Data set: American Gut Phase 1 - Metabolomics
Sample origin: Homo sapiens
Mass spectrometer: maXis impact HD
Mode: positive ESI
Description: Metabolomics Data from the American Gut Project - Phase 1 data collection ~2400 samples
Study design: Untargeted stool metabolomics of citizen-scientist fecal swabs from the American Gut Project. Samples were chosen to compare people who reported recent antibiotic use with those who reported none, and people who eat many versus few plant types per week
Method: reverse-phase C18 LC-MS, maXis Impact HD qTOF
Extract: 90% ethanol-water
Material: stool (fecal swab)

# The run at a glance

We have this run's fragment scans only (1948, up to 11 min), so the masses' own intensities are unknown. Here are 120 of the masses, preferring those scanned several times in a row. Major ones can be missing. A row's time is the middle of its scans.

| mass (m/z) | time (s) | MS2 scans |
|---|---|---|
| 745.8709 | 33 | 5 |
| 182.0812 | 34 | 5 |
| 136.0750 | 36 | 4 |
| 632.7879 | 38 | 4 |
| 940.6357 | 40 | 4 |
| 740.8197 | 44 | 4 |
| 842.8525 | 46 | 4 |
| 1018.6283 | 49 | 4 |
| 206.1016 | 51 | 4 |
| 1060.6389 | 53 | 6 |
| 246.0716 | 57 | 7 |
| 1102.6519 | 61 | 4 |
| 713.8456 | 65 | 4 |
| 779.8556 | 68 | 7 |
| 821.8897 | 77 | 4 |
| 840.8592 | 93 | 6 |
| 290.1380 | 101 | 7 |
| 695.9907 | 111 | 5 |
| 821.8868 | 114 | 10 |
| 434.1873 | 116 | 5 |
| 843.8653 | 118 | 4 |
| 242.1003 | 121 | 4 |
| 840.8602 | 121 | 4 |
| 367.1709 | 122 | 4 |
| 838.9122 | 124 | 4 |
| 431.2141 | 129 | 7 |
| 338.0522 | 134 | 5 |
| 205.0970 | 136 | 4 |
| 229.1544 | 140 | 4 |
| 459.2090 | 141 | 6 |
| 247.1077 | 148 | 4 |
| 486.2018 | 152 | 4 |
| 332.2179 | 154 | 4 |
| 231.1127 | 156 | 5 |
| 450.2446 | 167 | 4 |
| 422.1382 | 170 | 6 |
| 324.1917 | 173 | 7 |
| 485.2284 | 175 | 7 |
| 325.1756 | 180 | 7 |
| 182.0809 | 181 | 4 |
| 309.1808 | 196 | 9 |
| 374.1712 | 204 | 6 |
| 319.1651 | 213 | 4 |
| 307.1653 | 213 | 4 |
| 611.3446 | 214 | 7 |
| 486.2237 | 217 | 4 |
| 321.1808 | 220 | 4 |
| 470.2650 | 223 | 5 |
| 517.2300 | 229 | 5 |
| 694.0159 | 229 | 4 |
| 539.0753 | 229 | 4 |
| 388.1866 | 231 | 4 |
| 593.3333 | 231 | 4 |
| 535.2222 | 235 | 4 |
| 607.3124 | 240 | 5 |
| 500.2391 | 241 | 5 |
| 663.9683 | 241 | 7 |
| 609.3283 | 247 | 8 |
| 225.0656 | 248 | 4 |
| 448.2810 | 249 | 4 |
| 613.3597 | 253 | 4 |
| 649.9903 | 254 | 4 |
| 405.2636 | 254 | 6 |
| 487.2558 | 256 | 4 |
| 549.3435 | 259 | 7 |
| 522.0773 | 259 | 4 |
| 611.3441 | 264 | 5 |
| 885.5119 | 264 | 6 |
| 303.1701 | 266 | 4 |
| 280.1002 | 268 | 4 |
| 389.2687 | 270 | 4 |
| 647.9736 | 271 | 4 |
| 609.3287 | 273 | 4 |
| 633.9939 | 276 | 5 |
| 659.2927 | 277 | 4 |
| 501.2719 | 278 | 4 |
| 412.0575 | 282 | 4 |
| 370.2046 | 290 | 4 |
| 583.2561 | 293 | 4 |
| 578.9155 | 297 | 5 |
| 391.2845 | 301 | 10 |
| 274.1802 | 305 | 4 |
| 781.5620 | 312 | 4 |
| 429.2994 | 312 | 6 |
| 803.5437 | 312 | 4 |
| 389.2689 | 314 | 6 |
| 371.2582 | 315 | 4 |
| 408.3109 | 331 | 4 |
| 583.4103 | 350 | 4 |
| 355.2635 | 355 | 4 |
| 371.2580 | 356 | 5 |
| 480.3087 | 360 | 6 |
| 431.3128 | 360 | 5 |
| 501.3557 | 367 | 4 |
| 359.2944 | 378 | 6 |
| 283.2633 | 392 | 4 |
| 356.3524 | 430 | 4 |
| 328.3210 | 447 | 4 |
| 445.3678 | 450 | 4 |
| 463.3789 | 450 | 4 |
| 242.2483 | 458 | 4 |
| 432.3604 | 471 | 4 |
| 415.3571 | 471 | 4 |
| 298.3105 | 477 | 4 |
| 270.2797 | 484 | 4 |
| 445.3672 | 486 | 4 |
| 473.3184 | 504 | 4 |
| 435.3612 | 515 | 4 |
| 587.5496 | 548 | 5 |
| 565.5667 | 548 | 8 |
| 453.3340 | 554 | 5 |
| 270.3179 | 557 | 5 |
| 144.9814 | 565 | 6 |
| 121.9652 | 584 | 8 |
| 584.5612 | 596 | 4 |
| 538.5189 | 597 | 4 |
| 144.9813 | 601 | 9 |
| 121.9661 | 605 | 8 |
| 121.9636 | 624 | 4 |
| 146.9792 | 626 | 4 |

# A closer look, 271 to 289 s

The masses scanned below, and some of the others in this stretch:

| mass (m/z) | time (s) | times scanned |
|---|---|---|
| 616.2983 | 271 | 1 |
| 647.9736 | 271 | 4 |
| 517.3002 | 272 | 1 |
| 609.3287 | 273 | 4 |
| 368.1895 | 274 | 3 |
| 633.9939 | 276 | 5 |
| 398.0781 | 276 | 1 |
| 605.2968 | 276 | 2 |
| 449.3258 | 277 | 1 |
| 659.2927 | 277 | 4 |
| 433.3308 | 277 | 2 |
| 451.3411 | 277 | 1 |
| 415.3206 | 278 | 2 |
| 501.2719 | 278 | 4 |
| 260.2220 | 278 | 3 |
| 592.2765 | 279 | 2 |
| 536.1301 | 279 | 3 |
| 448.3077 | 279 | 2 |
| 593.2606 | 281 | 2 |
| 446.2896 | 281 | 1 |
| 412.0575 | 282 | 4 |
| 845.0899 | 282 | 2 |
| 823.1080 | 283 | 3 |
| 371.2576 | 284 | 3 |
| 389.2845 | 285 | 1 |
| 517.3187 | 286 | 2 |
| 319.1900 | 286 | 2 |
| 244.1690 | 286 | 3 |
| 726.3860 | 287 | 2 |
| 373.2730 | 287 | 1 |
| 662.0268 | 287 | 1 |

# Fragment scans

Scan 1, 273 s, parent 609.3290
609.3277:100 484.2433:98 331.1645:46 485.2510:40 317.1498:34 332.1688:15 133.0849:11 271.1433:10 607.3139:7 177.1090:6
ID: Likely formula C33H44N4O7 ([M+H]+, ion C33H45N4O7+). A better scan would help confirm this. Estimated probability 0.75.
Annotated peaks:
  609.3277 C33H45N4O7+ precursor
  485.2510 C28H37O7+
  484.2433 C26H34N3O6+
  331.1645 C18H23N2O4+
  317.1498 C17H21N2O4+
  271.1433 C16H19N2O2+

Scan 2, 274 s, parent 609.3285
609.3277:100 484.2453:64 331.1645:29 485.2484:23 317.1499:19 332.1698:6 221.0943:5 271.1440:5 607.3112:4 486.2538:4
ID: Likely formula C33H44N4O7 ([M+H]+, ion C33H45N4O7+). A better scan would help confirm this. Estimated probability 0.86.
Annotated peaks:
  609.3277 C33H45N4O7+ precursor
  484.2453 C31H34NO4+
  331.1645 C18H23N2O4+
  317.1499 C17H21N2O4+
  271.1440 C16H19N2O2+

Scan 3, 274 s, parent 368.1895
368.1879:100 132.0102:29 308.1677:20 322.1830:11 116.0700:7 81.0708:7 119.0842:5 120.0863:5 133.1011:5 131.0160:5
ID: Best ion formula, uncertain: C19H30NO4S+. Estimated probability 0.86.
Structure candidates, most likely first:
  Propargite, C#CCOS(=O)OC1CCCCC1Oc1ccc(C(C)(C)C)cc1 as [M+NH4]+, p=0.25
  CC12CCC3C(CC=C4CC(OS(N)(=O)=O)CCC43C)C1CCC2=O as [M+H]+, p=0.07
  none of these, p=0.68
Annotated peaks:
  368.1879 C19H30NO4S+ precursor
  322.1830 C18H28NO2S+ (CH2O2 lost)
  308.1677 C17H26NO2S+ (C2H4O2 lost)
  133.1011 C10H13+
  132.0102 C4H6NO2S+
  131.0160 C5H7O2S+
  119.0842 C9H11+
  116.0700 C5H10NO2+

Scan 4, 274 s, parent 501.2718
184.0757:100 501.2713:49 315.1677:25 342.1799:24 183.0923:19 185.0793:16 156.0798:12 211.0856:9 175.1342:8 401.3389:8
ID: Fragments with one fitting formula: 156.0798 C11H10N+. No formula scored well. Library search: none.

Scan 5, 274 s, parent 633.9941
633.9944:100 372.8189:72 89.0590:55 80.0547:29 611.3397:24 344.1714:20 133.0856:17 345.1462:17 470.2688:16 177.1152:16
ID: Fragments with one fitting formula: 133.0856 C6H13O3+, 89.0590 C4H9O2+. No formula scored well. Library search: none.

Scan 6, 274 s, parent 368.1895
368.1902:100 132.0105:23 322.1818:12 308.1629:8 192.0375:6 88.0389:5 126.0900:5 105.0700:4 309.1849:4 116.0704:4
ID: Likely formula C19H29NO4S ([M+H]+, ion C19H30NO4S+). A better scan would help confirm this. Estimated probability 0.84.
Annotated peaks:
  368.1902 C19H30NO4S+ precursor
  322.1818 C18H28NO2S+ (CH2O2 lost)
  132.0105 C4H6NO2S+
  116.0704 C5H10NO2+
  105.0700 C8H9+
  88.0389 C3H6NO2+

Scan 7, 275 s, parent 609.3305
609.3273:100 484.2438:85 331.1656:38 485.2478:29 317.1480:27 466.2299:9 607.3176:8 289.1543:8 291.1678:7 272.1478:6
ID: Best ion formula, uncertain: C33H45N4O7+. A better scan would help confirm this. Estimated probability 0.63.
Annotated peaks:
  609.3273 C33H45N4O7+ precursor
  484.2438 C26H34N3O6+
  331.1656 C18H23N2O4+
  317.1480 C17H21N2O4+
  289.1543 C16H21N2O3+
  272.1478 C13H22NO5+

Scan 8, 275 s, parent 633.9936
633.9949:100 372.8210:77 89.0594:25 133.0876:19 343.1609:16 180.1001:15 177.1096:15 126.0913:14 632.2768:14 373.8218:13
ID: Fragments with one fitting formula: 126.0913 C7H12NO+, 89.0594 C4H9O2+. No formula scored well. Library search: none.

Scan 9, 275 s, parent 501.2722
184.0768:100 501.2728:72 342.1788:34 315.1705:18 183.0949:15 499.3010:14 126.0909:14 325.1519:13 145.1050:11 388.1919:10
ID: Fragments with one fitting formula: 126.0909 C7H12NO+. No formula scored well. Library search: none.

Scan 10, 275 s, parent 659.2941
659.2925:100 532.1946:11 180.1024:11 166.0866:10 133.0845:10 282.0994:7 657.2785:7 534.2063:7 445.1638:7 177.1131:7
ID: No formula scored well. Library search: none.

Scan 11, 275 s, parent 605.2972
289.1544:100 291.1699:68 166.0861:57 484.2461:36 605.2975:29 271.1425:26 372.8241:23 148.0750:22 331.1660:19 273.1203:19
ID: Likely formula C33H40N4O7 ([M+H]+, ion C33H41N4O7+). Estimated probability 0.82. Class: Tetrapyrroles and derivatives.
Annotated peaks:
  605.2975 C33H41N4O7+ precursor
  484.2461 C31H34NO4+
  331.1660 C21H21N3O+•
  291.1699 C16H23N2O3+
  289.1544 C16H21N2O3+
  273.1203 C12H19NO6+•
  271.1425 C16H19N2O2+
  166.0861 C9H12NO2+
  148.0750 C9H10NO+

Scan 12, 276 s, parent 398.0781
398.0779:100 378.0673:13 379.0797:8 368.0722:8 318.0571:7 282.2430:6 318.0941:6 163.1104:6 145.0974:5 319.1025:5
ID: Likely formula C17H14F3N3O3S ([M+H]+, ion C17H15F3N3O3S+).

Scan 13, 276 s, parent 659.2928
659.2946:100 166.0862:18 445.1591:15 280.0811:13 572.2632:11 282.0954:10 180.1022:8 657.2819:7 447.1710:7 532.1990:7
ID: Fragments with one fitting formula: 166.0862 C9H12NO2+. No formula scored well. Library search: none.

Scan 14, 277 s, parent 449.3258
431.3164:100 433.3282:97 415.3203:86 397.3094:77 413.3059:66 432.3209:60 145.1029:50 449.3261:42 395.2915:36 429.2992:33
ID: Composition C27H45O5+; not identified further.

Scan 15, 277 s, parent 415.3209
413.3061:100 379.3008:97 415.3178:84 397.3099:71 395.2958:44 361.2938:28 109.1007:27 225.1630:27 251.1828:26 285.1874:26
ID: Composition C27H43O3+; not identified further.

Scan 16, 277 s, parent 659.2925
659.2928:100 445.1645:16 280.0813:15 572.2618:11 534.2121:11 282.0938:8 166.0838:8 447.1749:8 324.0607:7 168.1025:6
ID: No formula scored well. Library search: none.

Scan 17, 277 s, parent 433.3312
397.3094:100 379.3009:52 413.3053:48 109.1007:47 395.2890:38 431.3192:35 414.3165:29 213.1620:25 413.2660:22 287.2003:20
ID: Precursor loses 2 H2O to 397.3094. Fragments with one fitting formula: 109.1007 C8H13+. No formula scored well. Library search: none.

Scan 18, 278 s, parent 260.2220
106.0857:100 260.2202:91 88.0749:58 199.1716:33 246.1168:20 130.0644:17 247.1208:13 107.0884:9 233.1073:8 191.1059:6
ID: Best ion formula, uncertain: C14H30NO3+. A better scan would help confirm this. Estimated probability 0.72.
Structure candidates for C14H29NO3 [M+H]+, most likely first:
  N-[2-(2-hydroxyethoxy)ethyl]decanamide, CCCCCCCCCC(=O)NCCOCCO, p=0.29
  none of these, p=0.71
Annotated peaks:
  260.2202 C14H30NO3+ precursor
  106.0857 C4H12NO2+
  88.0749 C4H10NO+

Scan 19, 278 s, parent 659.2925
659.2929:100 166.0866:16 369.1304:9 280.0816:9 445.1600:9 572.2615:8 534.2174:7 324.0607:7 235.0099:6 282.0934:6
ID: Fragments with one fitting formula: 166.0866 C9H12NO2+. Formula candidates: C32H43N4O11+, score 0.41. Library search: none.

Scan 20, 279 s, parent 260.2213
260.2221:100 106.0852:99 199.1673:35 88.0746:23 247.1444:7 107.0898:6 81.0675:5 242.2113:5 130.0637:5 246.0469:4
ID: Likely formula C14H29NO3 ([M+H]+, ion C14H30NO3+). A better scan would help confirm this. Estimated probability 0.71.
Structure candidates for C14H29NO3 [M+H]+, most likely first:
  N-[2-(2-hydroxyethoxy)ethyl]decanamide, CCCCCCCCCC(=O)NCCOCCO, p=0.09
  none of these, p=0.91
Annotated peaks:
  260.2221 C14H30NO3+ precursor
  242.2113 C14H28NO2+ (H2O lost)
  106.0852 C4H12NO2+
  88.0746 C4H10NO+

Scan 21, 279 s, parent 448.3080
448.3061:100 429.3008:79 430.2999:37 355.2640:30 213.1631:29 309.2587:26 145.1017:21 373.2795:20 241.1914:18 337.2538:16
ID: Composition C26H42NO5+; not identified further. A better scan would help confirm this.

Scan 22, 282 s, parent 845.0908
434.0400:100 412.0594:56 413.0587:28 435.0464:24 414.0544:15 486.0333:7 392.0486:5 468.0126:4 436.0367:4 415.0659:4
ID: Best ion formula, uncertain: C34H24F6N6NaO8S2+. Estimated probability 0.76.

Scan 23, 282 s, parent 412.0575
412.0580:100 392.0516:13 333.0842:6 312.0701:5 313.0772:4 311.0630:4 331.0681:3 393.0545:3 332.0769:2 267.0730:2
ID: Likely Carboxylic acid celecoxib, NS(=O)(=O)c1ccc(-n2nc(C(F)(F)F)cc2-c2ccc(C(=O)O)cc2)cc1 (C17H12F3N3O4S, [M+H]+). Estimated probability 0.82. Class: Azoles.
Structure candidates for C17H12F3N3O4S [M+H]+, most likely first:
  Carboxylic acid celecoxib, NS(=O)(=O)c1ccc(-n2nc(C(F)(F)F)cc2-c2ccc(C(=O)O)cc2)cc1, p=0.82
  none of these, p=0.18
Annotated peaks:
  412.0580 C17H13F3N3O4S+ precursor
  392.0516 C17H12F2N3O4S+ (HF lost)
  333.0842 C17H12F3N2O2+ from *c1ccc(-n2nc(C(F)(F)F)cc2-c2ccc(C(=O)O)cc2)cc1
  332.0769 C17H11F3N2O2+•
  331.0681 C17H10F3N2O2+ from *c1ccc(-n2nc(C(F)(F)F)cc2-c2ccc(C(=O)O)cc2)cc1

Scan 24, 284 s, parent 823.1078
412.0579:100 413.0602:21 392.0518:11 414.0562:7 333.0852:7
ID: Elutes with scan 23, and together they fit one molecule, C17H12F3N3O4S, as [M+H]+ there and [2M+H]+ here. The ion is then C34H25F6N6O8S2+.

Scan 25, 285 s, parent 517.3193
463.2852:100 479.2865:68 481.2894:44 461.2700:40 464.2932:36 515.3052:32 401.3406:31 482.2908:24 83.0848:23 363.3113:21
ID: Best ion formula, uncertain: C27H49O7S+.

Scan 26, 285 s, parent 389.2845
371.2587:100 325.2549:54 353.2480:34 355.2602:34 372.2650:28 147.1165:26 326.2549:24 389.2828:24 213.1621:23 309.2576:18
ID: Fragments with one fitting formula: 147.1165 C11H15+. No formula scored well. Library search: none.

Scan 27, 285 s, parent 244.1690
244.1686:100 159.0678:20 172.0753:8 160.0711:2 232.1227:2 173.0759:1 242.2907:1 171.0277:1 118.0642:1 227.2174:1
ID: Likely formula C16H21NO ([M+H]+, ion C16H22NO+). A better scan would help confirm this. Estimated probability 0.78.
Annotated peaks:
  244.1686 C16H22NO+ precursor
  172.0753 C11H10NO+ (C5H12 lost)
  159.0678 C10H9NO+•
  118.0642 C8H8N+

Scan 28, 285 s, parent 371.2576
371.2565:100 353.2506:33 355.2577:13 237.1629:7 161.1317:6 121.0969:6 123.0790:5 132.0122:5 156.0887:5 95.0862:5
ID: Best ion formula, uncertain: C24H35O3+.

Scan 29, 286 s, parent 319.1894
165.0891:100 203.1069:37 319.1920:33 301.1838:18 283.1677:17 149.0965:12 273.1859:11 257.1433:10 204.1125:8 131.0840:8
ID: Composition C19H27O4+; not identified further. Some main peaks are unassigned, so the spectrum may be mixed.

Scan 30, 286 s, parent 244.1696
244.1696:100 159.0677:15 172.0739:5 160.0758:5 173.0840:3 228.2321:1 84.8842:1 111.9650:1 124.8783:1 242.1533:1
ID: Likely formula C16H21NO ([M+H]+, ion C16H22NO+). A better scan would help confirm this. Estimated probability 0.78.
Annotated peaks:
  244.1696 C16H22NO+ precursor
  173.0840 C11H11NO+•
  160.0758 C10H10NO+ (C6H12 lost)
  159.0677 C10H9NO+•

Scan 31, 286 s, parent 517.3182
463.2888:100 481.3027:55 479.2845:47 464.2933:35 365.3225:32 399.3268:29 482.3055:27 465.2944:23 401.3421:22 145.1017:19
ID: Composition C27H49O7S+; not identified further.

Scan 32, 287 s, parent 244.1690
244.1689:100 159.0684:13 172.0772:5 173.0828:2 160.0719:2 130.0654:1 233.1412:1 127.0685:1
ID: Likely formula C16H21NO ([M+H]+, ion C16H22NO+). A better scan would help confirm this. Estimated probability 0.78.
Annotated peaks:
  244.1689 C16H22NO+ precursor
  159.0684 C10H9NO+•
  130.0654 C9H8N+

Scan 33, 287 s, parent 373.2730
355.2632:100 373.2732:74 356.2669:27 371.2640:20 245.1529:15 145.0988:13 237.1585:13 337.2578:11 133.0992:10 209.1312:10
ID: Composition C24H37O3+; not identified further. Estimated probability 0.99. Class: Steroids and steroid derivatives.
Annotated peaks:
  373.2732 C24H37O3+ precursor
  355.2632 C24H35O2+ (H2O lost)
  245.1529 C16H21O2+

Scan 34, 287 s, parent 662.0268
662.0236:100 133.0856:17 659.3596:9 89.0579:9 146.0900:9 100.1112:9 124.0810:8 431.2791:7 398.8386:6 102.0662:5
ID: Fragments with one fitting formula: 133.0856 C6H13O3+, 100.1112 C6H14N+. No formula scored well. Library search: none.

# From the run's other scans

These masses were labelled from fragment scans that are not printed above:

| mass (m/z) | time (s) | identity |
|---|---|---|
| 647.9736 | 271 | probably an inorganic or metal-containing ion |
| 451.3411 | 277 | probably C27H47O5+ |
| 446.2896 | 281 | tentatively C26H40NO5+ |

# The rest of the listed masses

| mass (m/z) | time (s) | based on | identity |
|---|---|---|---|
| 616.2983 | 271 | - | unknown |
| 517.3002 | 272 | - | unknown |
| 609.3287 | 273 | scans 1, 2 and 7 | probably C33H44N4O7 [M+H]+ |
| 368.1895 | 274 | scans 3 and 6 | probably C19H29NO4S [M+H]+ |
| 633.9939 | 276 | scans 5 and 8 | unknown |
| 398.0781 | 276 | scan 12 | probably C17H14F3N3O3S [M+H]+ |
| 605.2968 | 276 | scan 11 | probably C33H40N4O7 [M+H]+ |
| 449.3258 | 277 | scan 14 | probably C27H45O5+ |
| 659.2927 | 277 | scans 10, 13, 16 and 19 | unknown |
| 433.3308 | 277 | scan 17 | unknown |
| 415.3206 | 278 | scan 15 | probably C27H43O3+ |
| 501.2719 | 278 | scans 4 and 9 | unknown |
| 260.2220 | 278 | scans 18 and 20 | probably C14H29NO3 [M+H]+ |
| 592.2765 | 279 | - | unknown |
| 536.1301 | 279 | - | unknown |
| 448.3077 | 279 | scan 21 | probably C26H42NO5+ |
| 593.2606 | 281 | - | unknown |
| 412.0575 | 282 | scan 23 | likely Carboxylic acid celecoxib, C17H12F3N3O4S [M+H]+ |
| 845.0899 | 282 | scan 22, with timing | probably [2M+Na]+ of the molecule that gives 412.0575 (likely Carboxylic acid celecoxib) |
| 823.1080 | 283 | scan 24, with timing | probably [2M+H]+ of the molecule that gives 412.0575 (likely Carboxylic acid celecoxib) |
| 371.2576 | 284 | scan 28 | tentatively C24H35O3+ |
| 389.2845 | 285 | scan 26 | unknown |
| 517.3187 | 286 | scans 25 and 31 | tentatively C27H49O7S+ |
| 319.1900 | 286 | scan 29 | probably C19H27O4+ (the spectrum may be mixed) |
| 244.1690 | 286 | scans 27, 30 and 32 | probably C16H21NO [M+H]+ |
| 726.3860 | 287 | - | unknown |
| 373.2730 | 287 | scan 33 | C24H37O3+ |
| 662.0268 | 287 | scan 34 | unknown |

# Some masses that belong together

- At 282 s, 3 masses probably come from one molecule, likely Carboxylic acid celecoxib (C17H12F3N3O4S): 412.0575 [M+H]+, 823.1080 [2M+H]+ and 845.0899 [2M+Na]+.